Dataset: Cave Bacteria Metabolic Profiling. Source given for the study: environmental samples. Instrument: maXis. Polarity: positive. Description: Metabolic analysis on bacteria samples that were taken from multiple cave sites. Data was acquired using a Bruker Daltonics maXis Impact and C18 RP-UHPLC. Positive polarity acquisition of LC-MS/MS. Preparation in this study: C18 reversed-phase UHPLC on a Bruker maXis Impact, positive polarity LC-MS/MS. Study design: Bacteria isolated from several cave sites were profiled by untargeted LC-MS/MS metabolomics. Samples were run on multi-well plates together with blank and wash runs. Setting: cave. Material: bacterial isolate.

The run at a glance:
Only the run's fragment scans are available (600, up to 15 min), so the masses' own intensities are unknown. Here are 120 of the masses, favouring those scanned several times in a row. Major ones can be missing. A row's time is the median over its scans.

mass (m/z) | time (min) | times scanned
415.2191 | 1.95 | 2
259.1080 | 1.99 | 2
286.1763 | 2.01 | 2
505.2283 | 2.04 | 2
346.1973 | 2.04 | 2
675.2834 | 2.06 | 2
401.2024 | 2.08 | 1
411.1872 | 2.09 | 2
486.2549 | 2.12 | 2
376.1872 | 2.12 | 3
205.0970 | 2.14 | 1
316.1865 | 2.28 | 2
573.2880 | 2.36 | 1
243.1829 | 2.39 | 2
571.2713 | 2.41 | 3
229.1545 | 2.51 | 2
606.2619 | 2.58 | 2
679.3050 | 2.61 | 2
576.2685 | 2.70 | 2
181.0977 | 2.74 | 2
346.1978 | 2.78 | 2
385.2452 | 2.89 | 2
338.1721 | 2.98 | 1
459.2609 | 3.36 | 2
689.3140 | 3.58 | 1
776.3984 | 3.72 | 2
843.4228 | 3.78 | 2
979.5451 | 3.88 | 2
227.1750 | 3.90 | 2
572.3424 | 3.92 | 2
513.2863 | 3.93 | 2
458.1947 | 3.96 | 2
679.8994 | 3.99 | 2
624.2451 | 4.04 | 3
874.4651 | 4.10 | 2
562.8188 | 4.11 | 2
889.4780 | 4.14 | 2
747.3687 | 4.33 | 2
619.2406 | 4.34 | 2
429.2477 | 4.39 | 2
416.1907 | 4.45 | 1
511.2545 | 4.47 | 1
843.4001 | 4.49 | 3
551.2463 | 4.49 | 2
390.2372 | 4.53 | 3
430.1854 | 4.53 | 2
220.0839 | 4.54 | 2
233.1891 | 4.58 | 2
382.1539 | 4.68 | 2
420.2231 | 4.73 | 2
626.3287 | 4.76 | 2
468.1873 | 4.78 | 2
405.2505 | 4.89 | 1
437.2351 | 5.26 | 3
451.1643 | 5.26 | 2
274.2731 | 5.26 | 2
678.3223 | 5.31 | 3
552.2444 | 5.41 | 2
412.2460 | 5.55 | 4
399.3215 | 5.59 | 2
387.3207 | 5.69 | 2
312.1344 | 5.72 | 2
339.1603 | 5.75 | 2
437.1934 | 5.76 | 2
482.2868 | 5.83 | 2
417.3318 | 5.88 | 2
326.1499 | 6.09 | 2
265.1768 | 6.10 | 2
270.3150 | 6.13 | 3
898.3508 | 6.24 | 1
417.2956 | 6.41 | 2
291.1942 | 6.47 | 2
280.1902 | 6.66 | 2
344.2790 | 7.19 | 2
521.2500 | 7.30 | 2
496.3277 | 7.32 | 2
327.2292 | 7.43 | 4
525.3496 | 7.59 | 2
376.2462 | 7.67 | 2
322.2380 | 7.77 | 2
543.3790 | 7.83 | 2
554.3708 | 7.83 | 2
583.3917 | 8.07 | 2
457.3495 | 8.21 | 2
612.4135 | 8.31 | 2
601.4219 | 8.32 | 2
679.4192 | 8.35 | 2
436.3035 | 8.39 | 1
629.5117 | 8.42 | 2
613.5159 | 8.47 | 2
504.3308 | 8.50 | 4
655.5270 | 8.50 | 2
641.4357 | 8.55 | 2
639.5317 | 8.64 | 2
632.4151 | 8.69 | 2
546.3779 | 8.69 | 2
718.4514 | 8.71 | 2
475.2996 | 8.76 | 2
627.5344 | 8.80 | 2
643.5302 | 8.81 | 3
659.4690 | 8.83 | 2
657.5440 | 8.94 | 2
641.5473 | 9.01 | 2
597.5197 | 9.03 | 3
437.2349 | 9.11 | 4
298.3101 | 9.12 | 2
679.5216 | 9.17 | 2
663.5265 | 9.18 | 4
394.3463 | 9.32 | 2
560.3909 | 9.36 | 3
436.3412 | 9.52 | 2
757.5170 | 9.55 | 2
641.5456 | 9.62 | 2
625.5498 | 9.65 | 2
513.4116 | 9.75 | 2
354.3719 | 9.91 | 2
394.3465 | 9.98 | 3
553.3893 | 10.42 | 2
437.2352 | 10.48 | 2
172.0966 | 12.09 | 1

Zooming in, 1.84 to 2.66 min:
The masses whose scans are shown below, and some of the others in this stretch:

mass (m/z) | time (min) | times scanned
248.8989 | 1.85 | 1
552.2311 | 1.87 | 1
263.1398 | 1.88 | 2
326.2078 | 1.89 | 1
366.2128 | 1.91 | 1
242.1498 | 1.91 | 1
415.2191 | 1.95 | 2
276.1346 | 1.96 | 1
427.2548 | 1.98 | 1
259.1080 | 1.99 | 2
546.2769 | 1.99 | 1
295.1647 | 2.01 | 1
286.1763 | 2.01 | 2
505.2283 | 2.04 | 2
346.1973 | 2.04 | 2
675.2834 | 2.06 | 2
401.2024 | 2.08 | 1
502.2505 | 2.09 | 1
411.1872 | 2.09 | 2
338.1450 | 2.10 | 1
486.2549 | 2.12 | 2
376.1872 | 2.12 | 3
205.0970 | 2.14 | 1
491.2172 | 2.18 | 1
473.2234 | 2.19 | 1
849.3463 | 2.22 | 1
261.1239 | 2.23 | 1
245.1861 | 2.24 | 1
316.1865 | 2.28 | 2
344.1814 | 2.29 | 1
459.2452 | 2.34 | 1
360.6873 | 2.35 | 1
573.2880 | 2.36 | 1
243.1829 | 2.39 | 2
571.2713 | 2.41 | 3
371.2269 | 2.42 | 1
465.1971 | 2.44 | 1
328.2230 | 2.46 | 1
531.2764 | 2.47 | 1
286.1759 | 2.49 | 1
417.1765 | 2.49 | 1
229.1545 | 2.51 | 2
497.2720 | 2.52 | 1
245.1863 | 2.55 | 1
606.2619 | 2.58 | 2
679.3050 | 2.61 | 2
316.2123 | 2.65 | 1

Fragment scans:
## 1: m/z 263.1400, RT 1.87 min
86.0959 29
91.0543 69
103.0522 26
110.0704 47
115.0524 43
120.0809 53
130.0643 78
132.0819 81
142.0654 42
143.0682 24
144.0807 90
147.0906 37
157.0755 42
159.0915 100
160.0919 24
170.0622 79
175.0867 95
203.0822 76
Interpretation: Tentative composition C14H19N2O3+. Confidence 0.62.
Peak formulas, by exact mass: m/z 203.0822 C11H11N2O2+ | m/z 175.0867 C10H11N2O+ | m/z 170.0622 C11H8NO+ | m/z 159.0915 C10H11N2+ | m/z 157.0755 C10H9N2+ | m/z 147.0906 C9H11N2+ | m/z 144.0807 C10H10N+ | m/z 142.0654 C10H8N+ | m/z 132.0819 C9H10N+ | m/z 130.0643 C9H8N+ | m/z 120.0809 C8H10N+ | m/z 115.0524 C9H7+ | m/z 103.0522 C3H7N2O2+ | m/z 91.0543 C7H7+ | m/z 86.0959 C5H12N+

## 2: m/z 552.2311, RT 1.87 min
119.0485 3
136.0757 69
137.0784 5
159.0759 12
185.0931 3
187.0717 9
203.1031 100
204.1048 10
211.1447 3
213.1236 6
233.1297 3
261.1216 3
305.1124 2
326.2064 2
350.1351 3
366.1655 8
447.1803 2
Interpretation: [M+H]+ of C24H33N5O10; a weak lead is CC(NC(=O)C(N)CC(=O)O)C(=O)NC(Cc1ccc(O)cc1)C(=O)N1CCCC1C(=O)NC(CO)C(=O)O or something close to it. Confidence 0.54. Likely class: Polypeptides.
Peak formulas, by exact mass: m/z 213.1236 C10H17N2O3+ | m/z 203.1031 C8H15N2O4+ | m/z 187.0717 C7H11N2O4+ | m/z 159.0759 C6H11N2O3+ | m/z 136.0757 C8H10NO+

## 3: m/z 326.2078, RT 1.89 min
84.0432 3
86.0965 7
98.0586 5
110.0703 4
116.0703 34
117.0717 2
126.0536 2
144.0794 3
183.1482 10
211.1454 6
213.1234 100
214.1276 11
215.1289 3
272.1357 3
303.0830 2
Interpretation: [M+H]+ of C16H27N3O4; a weak lead is Ile-Pro-Pro, CCC(C)C(N)C(=O)N1CCCC1C(=O)N1CCCC1C(=O)O or something close to it. Confidence 0.51.
Peak formulas, by exact mass: m/z 213.1234 C10H17N2O3+ | m/z 211.1454 C11H19N2O2+ | m/z 183.1482 C10H19N2O+ | m/z 116.0703 C5H10NO2+ | m/z 98.0586 C5H8NO+ | m/z 86.0965 C5H12N+
Structure candidates for C16H27N3O4 [M+H]+, most likely first: Ile-Pro-Pro, CCC(C)C(N)C(=O)N1CCCC1C(=O)N1CCCC1C(=O)O (38%) | Leu-Pro-Pro, CC(C)CC(N)C(=O)N1CCCC1C(=O)N1CCCC1C(=O)O (30%) | other (32%)

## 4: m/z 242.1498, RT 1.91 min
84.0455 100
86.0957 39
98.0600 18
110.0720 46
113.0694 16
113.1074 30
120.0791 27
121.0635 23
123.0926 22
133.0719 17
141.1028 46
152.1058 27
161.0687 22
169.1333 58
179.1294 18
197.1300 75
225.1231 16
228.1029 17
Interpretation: Likely formula C11H19N3O3 ([M+H]+, ion C11H20N3O3+). Confidence 0.73. Likely class: Carboxylic acids and derivatives. This scan alone may not settle the call.
Peak formulas, by exact mass: m/z 225.1231 C11H17N2O3+ | m/z 197.1300 C10H17N2O2+ | m/z 169.1333 C9H17N2O+ | m/z 152.1058 C9H14NO+ | m/z 141.1028 C7H13N2O+ | m/z 123.0926 C7H11N2+ | m/z 120.0791 C8H10N+ | m/z 113.1074 C6H13N2+ | m/z 113.0694 C5H9N2O+ | m/z 110.0720 C5H8N3+ | m/z 98.0600 C5H8NO+ | m/z 86.0957 C5H12N+ | m/z 84.0455 C4H6NO+
Structure candidates for C11H19N3O3 [M+H]+, most likely first: CC(C)CC1NC(=O)C(CCC(N)=O)NC1=O (30%) | other (70%)

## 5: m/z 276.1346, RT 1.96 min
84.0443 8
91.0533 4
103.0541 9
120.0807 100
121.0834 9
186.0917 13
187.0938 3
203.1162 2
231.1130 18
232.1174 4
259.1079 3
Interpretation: [M+H]+ of C14H17N3O3; a weak lead is Cyclo(S-Phe-S-Gln), NC(=O)CCC1NC(=O)C(Cc2ccccc2)NC1=O or something close to it. Confidence 0.66. Likely class: Carboxylic acids and derivatives.
Peak formulas, by exact mass: m/z 231.1130 C13H15N2O2+ | m/z 186.0917 C12H12NO+ | m/z 120.0807 C8H10N+ | m/z 103.0541 C8H7+ | m/z 91.0533 C7H7+ | m/z 84.0443 C4H6NO+

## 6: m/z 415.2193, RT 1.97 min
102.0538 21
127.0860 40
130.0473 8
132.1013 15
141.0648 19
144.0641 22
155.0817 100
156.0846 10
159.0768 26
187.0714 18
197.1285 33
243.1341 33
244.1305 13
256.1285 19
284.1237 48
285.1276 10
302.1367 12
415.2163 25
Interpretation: Likely formula C18H30N4O7 ([M+H]+, ion C18H31N4O7+). Confidence 0.97. Likely class: Polypeptides.
Peak formulas, by exact mass: m/z 415.2163 C18H31N4O7+ (precursor) | m/z 284.1237 C12H18N3O5+ | m/z 256.1285 C11H18N3O4+ | m/z 243.1341 C11H19N2O4+ | m/z 197.1285 C10H17N2O2+ | m/z 187.0714 C7H11N2O4+ | m/z 159.0768 C6H11N2O3+ | m/z 155.0817 C7H11N2O2+ | m/z 141.0648 C6H9N2O2+ | m/z 132.1013 C6H14NO2+ | m/z 127.0860 C6H11N2O+
Structure candidates for C18H30N4O7 [M+H]+, most likely first: CC(C)CC(NC(=O)C(CCC(=O)O)NC(=O)CNC(=O)C1CCCN1)C(=O)O (in silico) (6%) | CCC(C)C(NC(=O)C(CCC(=O)O)NC(=O)CNC(=O)C1CCCN1)C(=O)O (in silico) (5%) | other (89%)

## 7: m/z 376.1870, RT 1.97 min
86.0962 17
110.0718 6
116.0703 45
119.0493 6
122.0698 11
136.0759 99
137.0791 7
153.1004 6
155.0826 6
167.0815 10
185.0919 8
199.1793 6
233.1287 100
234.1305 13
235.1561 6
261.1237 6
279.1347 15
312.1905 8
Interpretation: [M+H]+ of C19H25N3O5; a weak lead is Pro-Tyr-Pro, O=C(NC(Cc1ccc(O)cc1)C(=O)N1CCCC1C(=O)O)C1CCCN1 or something close to it. Confidence 0.60.
Peak formulas, by exact mass: m/z 279.1347 C14H19N2O4+ | m/z 261.1237 C14H17N2O3+ | m/z 233.1287 C13H17N2O2+ | m/z 185.0919 C8H13N2O3+ | m/z 167.0815 C8H11N2O2+ | m/z 155.0826 C7H11N2O2+ | m/z 136.0759 C8H10NO+ | m/z 122.0698 C6H8N3+ | m/z 119.0493 C8H7O+ | m/z 116.0703 C5H10NO2+ | m/z 110.0718 C5H8N3+ | m/z 86.0962 C5H12N+

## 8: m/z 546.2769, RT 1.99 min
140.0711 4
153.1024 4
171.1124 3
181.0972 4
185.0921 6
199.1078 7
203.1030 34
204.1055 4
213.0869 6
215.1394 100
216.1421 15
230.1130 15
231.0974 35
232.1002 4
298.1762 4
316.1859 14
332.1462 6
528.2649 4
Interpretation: Tentative composition C23H40N5O10+. Confidence 0.57.
Peak formulas, by exact mass: m/z 332.1462 C13H22N3O7+ | m/z 231.0974 C9H15N2O5+ | m/z 230.1130 C9H16N3O4+ | m/z 215.1394 C10H19N2O3+ | m/z 213.0869 C9H13N2O4+ | m/z 203.1030 C8H15N2O4+ | m/z 199.1078 C9H15N2O3+ | m/z 185.0921 C8H13N2O3+
Structure candidates for C23H39N5O10 [M+H]+, most likely first: CCC(C)C(NC(=O)C(CCC(=O)O)NC(=O)CN)C(=O)NC(CC(=O)O)C(=O)NC(CC(C)C)C(=O)O (5%) | CC(C)CC(NC(=O)C(N)C(C)O)C(=O)NC(C(=O)NC(CC(=O)O)C(=O)N1CCCC1C(=O)O)C(C)O (in silico) (3%) | CC=C(NC(=O)C(NC(=O)C(NC(=O)C(NC(=O)CCC(N)C(=O)O)C(C)O)C(C)CC)C(C)O)C(=O)O (in silico) (3%) | other (89%)

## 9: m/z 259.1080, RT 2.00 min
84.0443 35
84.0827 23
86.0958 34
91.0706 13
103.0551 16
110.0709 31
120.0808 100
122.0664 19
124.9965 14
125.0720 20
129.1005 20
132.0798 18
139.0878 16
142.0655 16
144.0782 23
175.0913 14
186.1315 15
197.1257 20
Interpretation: Appears at about the same time as scan 5, and the two masses fit one molecule, C14H17N3O3, as [M+H]+ there and [M+H-NH3]+ here. So this ion is probably C14H15N2O3+.
Peak formulas, by exact mass: m/z 142.0655 C10H8N+ | m/z 139.0878 C7H11N2O+ | m/z 132.0798 C9H10N+ | m/z 125.0720 C6H9N2O+ | m/z 124.9965 C4HN2O3+ | m/z 120.0808 C8H10N+ | m/z 103.0551 C8H7+ | m/z 84.0827 C5H10N+ | m/z 84.0443 C4H6NO+

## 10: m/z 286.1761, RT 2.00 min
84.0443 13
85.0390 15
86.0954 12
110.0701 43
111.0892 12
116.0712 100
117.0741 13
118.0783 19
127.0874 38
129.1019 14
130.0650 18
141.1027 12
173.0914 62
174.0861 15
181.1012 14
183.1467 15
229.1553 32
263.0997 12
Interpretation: Likely formula C13H23N3O4 ([M+H]+, ion C13H24N3O4+). This scan alone may not settle the call. Confidence 0.92.
Peak formulas, by exact mass: m/z 229.1553 C11H21N2O3+ | m/z 174.0861 C6H12N3O3+ | m/z 173.0914 C7H13N2O3+ | m/z 141.1027 C7H13N2O+ | m/z 130.0650 C9H8N+ | m/z 129.1019 C6H13N2O+ | m/z 127.0874 C6H11N2O+ | m/z 116.0712 C5H10NO2+ | m/z 110.0701 C5H8N3+ | m/z 86.0954 C5H12N+ | m/z 85.0390 C3H5N2O+ | m/z 84.0443 C4H6NO+
Structure candidates for C13H23N3O4 [M+H]+, most likely first: CC(C)CC(N)C(=O)NCC(=O)N1CCCC1C(=O)O (7%) | Ile-Gly-Pro, CCC(C)C(N)C(=O)NCC(=O)N1CCCC1C(=O)O (7%) | other (86%)

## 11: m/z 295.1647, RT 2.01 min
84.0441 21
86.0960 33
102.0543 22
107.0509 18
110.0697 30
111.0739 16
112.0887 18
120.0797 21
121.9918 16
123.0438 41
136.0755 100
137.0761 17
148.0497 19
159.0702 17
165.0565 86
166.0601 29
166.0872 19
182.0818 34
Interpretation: Tentative composition C15H23N2O4+. Confidence 0.52. Likely class: Carboxylic acids and derivatives.
Peak formulas, by exact mass: m/z 182.0818 C9H12NO3+ | m/z 166.0872 C9H12NO2+ | m/z 165.0565 C9H9O3+ | m/z 136.0755 C8H10NO+ | m/z 123.0438 C7H7O2+ | m/z 120.0797 C8H10N+ | m/z 107.0509 C7H7O+ | m/z 102.0543 C4H8NO2+ | m/z 86.0960 C5H12N+ | m/z 84.0441 C4H6NO+
Structure candidates for C15H22N2O4 [M+H]+, most likely first: 2-(6-aminohexanoylamino)-3-(4-hydroxyphenyl)propanoic acid, NCCCCCC(=O)NC(Cc1ccc(O)cc1)C(=O)O (8%) | 2-(5-aminohexanoylamino)-3-(4-hydroxyphenyl)propanoic acid, CC(N)CCCC(=O)NC(Cc1ccc(O)cc1)C(=O)O (4%) | other (88%)

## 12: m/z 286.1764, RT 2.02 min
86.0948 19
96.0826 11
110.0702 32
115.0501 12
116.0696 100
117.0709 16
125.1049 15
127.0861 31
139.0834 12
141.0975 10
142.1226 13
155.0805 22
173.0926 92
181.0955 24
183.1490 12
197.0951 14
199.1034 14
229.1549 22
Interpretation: Likely formula C13H23N3O4 ([M+H]+, ion C13H24N3O4+). Confidence 0.81.
Peak formulas, by exact mass: m/z 229.1549 C11H21N2O3+ | m/z 183.1490 C10H19N2O+ | m/z 181.0955 C9H13N2O2+ | m/z 173.0926 C7H13N2O3+ | m/z 155.0805 C7H11N2O2+ | m/z 142.1226 C8H16NO+ | m/z 127.0861 C6H11N2O+ | m/z 116.0696 C5H10NO2+ | m/z 115.0501 C4H7N2O2+ | m/z 110.0702 C5H8N3+ | m/z 96.0826 C6H10N+ | m/z 86.0948 C5H12N+
Structure candidates for C13H23N3O4 [M+H]+, most likely first: CC(C)CC(N)C(=O)NCC(=O)N1CCCC1C(=O)O (29%) | Ile-Gly-Pro, CCC(C)C(N)C(=O)NCC(=O)N1CCCC1C(=O)O (22%) | other (49%)

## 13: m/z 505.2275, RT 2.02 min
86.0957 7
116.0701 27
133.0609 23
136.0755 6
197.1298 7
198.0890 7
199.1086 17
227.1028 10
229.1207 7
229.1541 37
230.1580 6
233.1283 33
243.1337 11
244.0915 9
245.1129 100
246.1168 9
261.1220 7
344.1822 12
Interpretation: Fragments with one fitting formula: 116.0701 C5H10NO2+, 86.0957 C5H12N+.

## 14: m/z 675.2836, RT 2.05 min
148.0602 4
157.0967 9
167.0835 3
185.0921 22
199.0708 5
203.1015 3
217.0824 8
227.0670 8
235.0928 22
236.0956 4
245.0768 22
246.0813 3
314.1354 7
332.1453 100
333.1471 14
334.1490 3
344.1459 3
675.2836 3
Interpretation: Ion formula C27H43N6O14+; adduct and structure open. Confidence 0.99. Likely class: Polypeptides.
Peak formulas, by exact mass: m/z 675.2836 C27H43N6O14+ (precursor) | m/z 185.0921 C8H13N2O3+ | m/z 157.0967 C7H13N2O2+

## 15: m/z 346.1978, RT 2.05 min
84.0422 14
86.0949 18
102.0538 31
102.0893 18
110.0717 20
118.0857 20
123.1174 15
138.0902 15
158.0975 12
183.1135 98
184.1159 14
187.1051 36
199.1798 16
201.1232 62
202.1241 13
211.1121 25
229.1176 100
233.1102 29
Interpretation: Tentative composition C15H28N3O6+. Confidence 0.57.
Peak formulas, by exact mass: m/z 229.1176 C10H17N2O4+ | m/z 201.1232 C9H17N2O3+ | m/z 199.1798 C11H23N2O+ | m/z 183.1135 C9H15N2O2+ | m/z 158.0975 C11H12N+ | m/z 138.0902 C8H12NO+ | m/z 123.1174 C9H15+ | m/z 118.0857 C5H12NO2+ | m/z 110.0717 C5H8N3+ | m/z 102.0538 C4H8NO2+ | m/z 86.0949 C5H12N+
Structure candidates for C15H27N3O6 [M+H]+, most likely first: Leu-Asp-Val, CC(C)CC(N)C(=O)NC(CC(=O)O)C(=O)NC(C(=O)O)C(C)C (20%) | Glu-Val-Val, CC(C)C(NC(=O)C(NC(=O)C(N)CCC(=O)O)C(C)C)C(=O)O (15%) | other (65%)

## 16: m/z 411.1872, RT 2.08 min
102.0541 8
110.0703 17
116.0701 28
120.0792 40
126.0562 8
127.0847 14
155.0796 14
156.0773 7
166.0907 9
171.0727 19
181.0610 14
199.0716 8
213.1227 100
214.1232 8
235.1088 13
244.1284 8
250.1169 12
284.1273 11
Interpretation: Fragments with one fitting formula: 116.0701 C5H10NO2+, 102.0541 C4H8NO2+.

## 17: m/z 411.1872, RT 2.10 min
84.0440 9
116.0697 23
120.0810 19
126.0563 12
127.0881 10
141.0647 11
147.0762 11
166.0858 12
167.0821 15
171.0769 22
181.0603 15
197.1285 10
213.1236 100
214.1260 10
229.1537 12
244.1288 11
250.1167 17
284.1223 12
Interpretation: Fragments with one fitting formula: 116.0697 C5H10NO2+.

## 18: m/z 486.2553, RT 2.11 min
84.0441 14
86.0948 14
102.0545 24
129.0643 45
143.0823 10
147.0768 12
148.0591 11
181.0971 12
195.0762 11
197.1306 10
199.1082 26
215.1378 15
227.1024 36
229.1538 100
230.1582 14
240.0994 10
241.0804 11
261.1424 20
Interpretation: Likely formula C21H35N5O8 ([M+H]+, ion C21H36N5O8+). Confidence 0.94.
Peak formulas, by exact mass: m/z 261.1424 C11H21N2O5+ | m/z 229.1538 C11H21N2O3+ | m/z 227.1024 C10H15N2O4+ | m/z 199.1082 C9H15N2O3+ | m/z 195.0762 C9H11N2O3+ | m/z 181.0971 C9H13N2O2+ | m/z 147.0768 C5H11N2O3+ | m/z 143.0823 C6H11N2O2+ | m/z 102.0545 C4H8NO2+ | m/z 86.0948 C5H12N+ | m/z 84.0441 C4H6NO+

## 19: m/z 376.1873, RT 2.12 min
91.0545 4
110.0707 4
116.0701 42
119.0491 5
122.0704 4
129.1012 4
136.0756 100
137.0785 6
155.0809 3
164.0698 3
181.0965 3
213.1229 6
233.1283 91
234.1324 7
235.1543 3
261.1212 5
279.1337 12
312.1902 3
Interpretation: [M+H]+ of C19H25N3O5; a weak lead is Pro-Tyr-Pro, O=C(NC(Cc1ccc(O)cc1)C(=O)N1CCCC1C(=O)O)C1CCCN1 or something close to it. Confidence 0.62.
Peak formulas, by exact mass: m/z 279.1337 C14H19N2O4+ | m/z 261.1212 C14H17N2O3+ | m/z 233.1283 C13H17N2O2+ | m/z 213.1229 C10H17N2O3+ | m/z 136.0756 C8H10NO+ | m/z 129.1012 C6H13N2O+ | m/z 122.0704 C6H8N3+ | m/z 119.0491 C8H7O+ | m/z 116.0701 C5H10NO2+ | m/z 110.0707 C5H8N3+

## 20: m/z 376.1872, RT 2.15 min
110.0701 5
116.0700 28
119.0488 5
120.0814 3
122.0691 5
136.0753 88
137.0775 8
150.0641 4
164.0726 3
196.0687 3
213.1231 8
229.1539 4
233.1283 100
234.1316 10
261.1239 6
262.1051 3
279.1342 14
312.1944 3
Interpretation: [M+H]+ of C19H25N3O5; a weak lead is Pro-Tyr-Pro, O=C(NC(Cc1ccc(O)cc1)C(=O)N1CCCC1C(=O)O)C1CCCN1 or something close to it. Confidence 0.62.
Peak formulas, by exact mass: m/z 279.1342 C14H19N2O4+ | m/z 261.1239 C14H17N2O3+ | m/z 233.1283 C13H17N2O2+ | m/z 213.1231 C10H17N2O3+ | m/z 136.0753 C8H10NO+ | m/z 119.0488 C8H7O+ | m/z 116.0700 C5H10NO2+ | m/z 110.0701 C5H8N3+

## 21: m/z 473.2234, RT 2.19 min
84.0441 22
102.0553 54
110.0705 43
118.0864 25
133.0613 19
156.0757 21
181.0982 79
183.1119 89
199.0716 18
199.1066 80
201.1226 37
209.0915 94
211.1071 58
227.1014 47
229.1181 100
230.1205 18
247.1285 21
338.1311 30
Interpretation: Tentative composition C20H33N4O9+. This ion alone may not settle the call. Confidence 0.86.
Peak formulas, by exact mass: m/z 247.1285 C10H19N2O5+ | m/z 229.1181 C10H17N2O4+ | m/z 211.1071 C10H15N2O3+ | m/z 209.0915 C10H13N2O3+ | m/z 201.1226 C9H17N2O3+ | m/z 199.1066 C9H15N2O3+ | m/z 199.0716 C8H11N2O4+ | m/z 183.1119 C9H15N2O2+ | m/z 181.0982 C9H13N2O2+ | m/z 156.0757 C6H10N3O2+ | m/z 133.0613 C4H9N2O3+ | m/z 118.0864 C5H12NO2+ | m/z 110.0705 C5H8N3+ | m/z 102.0553 C4H8NO2+ | m/z 84.0441 C4H6NO+

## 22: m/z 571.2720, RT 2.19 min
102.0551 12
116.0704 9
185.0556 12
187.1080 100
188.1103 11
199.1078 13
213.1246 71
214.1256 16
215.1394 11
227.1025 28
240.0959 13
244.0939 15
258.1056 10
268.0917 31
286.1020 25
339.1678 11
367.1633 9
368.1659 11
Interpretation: Likely formula C24H38N6O10 ([M+H]+, ion C24H39N6O10+). This scan alone may not settle the call. Confidence 0.78.
Peak formulas, by exact mass: m/z 368.1659 C13H26N3O9+ | m/z 244.0939 C9H14N3O5+ | m/z 215.1394 C10H19N2O3+ | m/z 213.1246 C10H17N2O3+ | m/z 199.1078 C9H15N2O3+ | m/z 187.1080 C8H15N2O3+ | m/z 116.0704 C5H10NO2+ | m/z 102.0551 C4H8NO2+

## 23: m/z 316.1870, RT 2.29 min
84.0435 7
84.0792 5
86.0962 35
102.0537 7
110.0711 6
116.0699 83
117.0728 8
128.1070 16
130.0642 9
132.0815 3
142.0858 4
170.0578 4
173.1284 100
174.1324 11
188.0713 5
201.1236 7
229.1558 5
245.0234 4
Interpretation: Likely formula C14H25N3O5 ([M+H]+, ion C14H26N3O5+). Confidence 0.94. Likely class: Carboxylic acids and derivatives.
Peak formulas, by exact mass: m/z 229.1558 C11H21N2O3+ | m/z 201.1236 C9H17N2O3+ | m/z 188.0713 C11H10NO2+ | m/z 173.1284 C8H17N2O2+ | m/z 142.0858 C7H12NO2+ | m/z 130.0642 C9H8N+ | m/z 128.1070 C7H14NO+ | m/z 116.0699 C5H10NO2+ | m/z 110.0711 C5H8N3+ | m/z 102.0537 C4H8NO2+ | m/z 86.0962 C5H12N+ | m/z 84.0792 C5H10N+ | m/z 84.0435 C4H6NO+
Structure candidates for C14H25N3O5 [M+H]+, most likely first: Thr-Val-Pro, CC(C)C(NC(=O)C(N)C(C)O)C(=O)N1CCCC1C(=O)O (13%) | Ser-Ile-Pro, CCC(C)C(NC(=O)C(N)CO)C(=O)N1CCCC1C(=O)O (8%) | Ser-Leu-Pro, CC(C)CC(NC(=O)C(N)CO)C(=O)N1CCCC1C(=O)O (4%) | other (75%)

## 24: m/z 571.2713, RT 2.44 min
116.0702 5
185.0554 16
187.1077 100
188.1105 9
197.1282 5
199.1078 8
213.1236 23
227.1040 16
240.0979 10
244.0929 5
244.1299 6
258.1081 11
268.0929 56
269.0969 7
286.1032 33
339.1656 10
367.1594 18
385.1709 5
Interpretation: Likely formula C24H38N6O10 ([M+H]+, ion C24H39N6O10+). Confidence 0.79.
Peak formulas, by exact mass: m/z 286.1032 C11H16N3O6+ | m/z 268.0929 C11H14N3O5+ | m/z 258.1081 C10H16N3O5+ | m/z 244.1299 C10H18N3O4+ | m/z 244.0929 C9H14N3O5+ | m/z 240.0979 C10H14N3O4+ | m/z 213.1236 C10H17N2O3+ | m/z 199.1078 C9H15N2O3+ | m/z 197.1282 C10H17N2O2+ | m/z 187.1077 C8H15N2O3+ | m/z 116.0702 C5H10NO2+

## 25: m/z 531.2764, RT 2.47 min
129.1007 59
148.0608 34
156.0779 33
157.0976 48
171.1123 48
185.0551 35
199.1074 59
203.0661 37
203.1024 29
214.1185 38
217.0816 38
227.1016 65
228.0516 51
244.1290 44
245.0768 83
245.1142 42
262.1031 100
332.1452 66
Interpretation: Not annotated.

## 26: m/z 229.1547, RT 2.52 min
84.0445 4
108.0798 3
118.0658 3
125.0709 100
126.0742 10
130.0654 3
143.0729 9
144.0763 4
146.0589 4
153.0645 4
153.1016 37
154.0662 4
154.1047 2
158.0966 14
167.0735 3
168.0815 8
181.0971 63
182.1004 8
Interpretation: Tentative composition C11H21N2O3+. May be an in-source fragment. Confidence 0.78.
Peak formulas, by exact mass: m/z 181.0971 C9H13N2O2+ | m/z 158.0966 C11H12N+ | m/z 153.1016 C8H13N2O+ | m/z 125.0709 C6H9N2O+ | m/z 84.0445 C4H6NO+

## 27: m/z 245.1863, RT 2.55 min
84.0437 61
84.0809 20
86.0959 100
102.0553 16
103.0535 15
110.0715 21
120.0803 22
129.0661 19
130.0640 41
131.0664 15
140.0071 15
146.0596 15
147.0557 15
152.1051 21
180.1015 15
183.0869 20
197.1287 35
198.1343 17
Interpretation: Likely formula C12H24N2O3 ([M+H]+, ion C12H25N2O3+). This scan alone may not settle the call. Confidence 0.73.
Peak formulas, by exact mass: m/z 197.1287 C10H17N2O2+ | m/z 130.0640 C9H8N+ | m/z 129.0661 C5H9N2O2+ | m/z 120.0803 C8H10N+ | m/z 103.0535 C8H7+ | m/z 102.0553 C4H8NO2+ | m/z 86.0959 C5H12N+ | m/z 84.0809 C5H10N+ | m/z 84.0437 C4H6NO+

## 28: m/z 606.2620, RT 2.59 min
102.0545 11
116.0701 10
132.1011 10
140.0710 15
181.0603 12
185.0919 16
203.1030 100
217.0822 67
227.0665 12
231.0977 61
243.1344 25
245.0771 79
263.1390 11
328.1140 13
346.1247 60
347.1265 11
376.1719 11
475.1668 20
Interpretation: Likely formula C24H39N5O13 ([M+H]+, ion C24H40N5O13+). Confidence 0.99. Likely class: Carboxylic acids and derivatives.
Peak formulas, by exact mass: m/z 263.1390 C14H19N2O3+ | m/z 245.0771 C9H13N2O6+ | m/z 243.1344 C11H19N2O4+ | m/z 231.0977 C9H15N2O5+ | m/z 227.0665 C9H11N2O5+ | m/z 217.0822 C8H13N2O5+ | m/z 203.1030 C8H15N2O4+ | m/z 185.0919 C8H13N2O3+ | m/z 181.0603 C8H9N2O3+ | m/z 140.0710 C7H10NO2+ | m/z 132.1011 C6H14NO2+ | m/z 116.0701 C5H10NO2+ | m/z 102.0545 C4H8NO2+
Structure candidates for C24H39N5O13 [M+H]+, most likely first: CCC(C)C(NC(=O)C(CCC(=O)O)NC(=O)C(CC(=O)O)NC(=O)C(CCC(=O)O)NC(=O)C(N)C(C)O)C(=O)O (in silico) (6%) | CC(C)CC(NC(=O)C(CCC(=O)O)NC(=O)C(CC(=O)O)NC(=O)C(CCC(=O)O)NC(=O)C(N)C(C)O)C(=O)O (in silico) (4%) | other (90%)

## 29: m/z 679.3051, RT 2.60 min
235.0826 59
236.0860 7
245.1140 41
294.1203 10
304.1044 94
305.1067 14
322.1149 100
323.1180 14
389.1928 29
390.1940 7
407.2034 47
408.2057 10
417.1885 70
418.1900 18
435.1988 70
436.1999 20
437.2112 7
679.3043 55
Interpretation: Unknown.

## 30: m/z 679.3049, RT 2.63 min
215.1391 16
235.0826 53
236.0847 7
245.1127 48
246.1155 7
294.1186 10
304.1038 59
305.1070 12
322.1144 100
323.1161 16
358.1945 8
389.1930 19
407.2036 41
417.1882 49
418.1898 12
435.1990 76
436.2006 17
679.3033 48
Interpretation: Formula candidates: C33H47N2O13+ 0.15.

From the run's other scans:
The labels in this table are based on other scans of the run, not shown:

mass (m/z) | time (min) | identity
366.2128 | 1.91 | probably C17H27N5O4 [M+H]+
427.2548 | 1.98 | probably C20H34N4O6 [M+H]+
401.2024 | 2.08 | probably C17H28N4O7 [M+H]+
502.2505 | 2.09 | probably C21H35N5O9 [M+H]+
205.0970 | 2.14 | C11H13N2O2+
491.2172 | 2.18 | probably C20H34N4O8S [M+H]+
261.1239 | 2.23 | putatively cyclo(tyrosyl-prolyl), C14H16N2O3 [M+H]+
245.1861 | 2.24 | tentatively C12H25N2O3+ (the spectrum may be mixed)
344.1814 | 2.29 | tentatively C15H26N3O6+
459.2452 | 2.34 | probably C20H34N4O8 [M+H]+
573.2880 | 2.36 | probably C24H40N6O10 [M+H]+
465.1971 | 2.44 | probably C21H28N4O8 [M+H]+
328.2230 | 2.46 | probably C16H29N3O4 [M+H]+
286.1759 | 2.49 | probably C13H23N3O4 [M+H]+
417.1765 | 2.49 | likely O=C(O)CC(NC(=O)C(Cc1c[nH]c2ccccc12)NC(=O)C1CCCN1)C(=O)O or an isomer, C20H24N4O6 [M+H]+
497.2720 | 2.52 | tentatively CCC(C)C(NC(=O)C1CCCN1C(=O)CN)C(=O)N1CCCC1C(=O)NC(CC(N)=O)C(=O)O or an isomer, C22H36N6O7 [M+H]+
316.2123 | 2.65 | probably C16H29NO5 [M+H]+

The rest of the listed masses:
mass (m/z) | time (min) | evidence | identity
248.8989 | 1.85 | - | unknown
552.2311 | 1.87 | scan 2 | tentatively CC(NC(=O)C(N)CC(=O)O)C(=O)NC(Cc1ccc(O)cc1)C(=O)N1CCCC1C(=O)NC(CO)C(=O)O or an isomer, C24H33N5O10 [M+H]+
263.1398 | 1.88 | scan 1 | tentatively C14H19N2O3+
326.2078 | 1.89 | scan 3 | tentatively Ile-Pro-Pro or an isomer, C16H27N3O4 [M+H]+
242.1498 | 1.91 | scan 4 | probably C11H19N3O3 [M+H]+
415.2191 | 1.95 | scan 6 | probably C18H30N4O7 [M+H]+
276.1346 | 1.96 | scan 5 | tentatively Cyclo(S-Phe-S-Gln) or an isomer, C14H17N3O3 [M+H]+
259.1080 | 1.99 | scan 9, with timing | probably [M+H-NH3]+ of the molecule that gives 276.1346 (tentatively Cyclo(S-Phe-S-Gln) or an isomer)
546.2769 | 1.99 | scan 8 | tentatively C23H40N5O10+
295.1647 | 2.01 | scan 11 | tentatively C15H23N2O4+
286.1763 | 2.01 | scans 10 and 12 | probably C13H23N3O4 [M+H]+
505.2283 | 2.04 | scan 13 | unknown
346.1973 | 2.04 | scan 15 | tentatively C15H28N3O6+
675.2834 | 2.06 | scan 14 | C27H43N6O14+
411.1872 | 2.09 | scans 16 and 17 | unknown
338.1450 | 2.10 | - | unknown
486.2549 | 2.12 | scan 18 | probably C21H35N5O8 [M+H]+
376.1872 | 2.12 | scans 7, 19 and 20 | tentatively Pro-Tyr-Pro or an isomer, C19H25N3O5 [M+H]+
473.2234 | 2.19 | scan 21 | tentatively C20H33N4O9+
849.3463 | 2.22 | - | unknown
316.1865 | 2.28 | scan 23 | probably C14H25N3O5 [M+H]+
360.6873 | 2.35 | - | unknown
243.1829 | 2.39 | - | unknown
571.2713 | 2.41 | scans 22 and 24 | probably C24H38N6O10 [M+H]+
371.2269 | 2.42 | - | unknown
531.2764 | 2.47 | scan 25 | unknown
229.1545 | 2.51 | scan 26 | tentatively C11H21N2O3+
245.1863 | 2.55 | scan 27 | probably C12H24N2O3 [M+H]+
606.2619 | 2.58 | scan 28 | probably C24H39N5O13 [M+H]+
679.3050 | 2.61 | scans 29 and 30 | unknown

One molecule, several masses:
- At 1.96 min, 2 masses probably come from one molecule, tentatively Cyclo(S-Phe-S-Gln) or an isomer (C14H17N3O3): 276.1346 [M+H]+ and 259.1080 [M+H-NH3]+.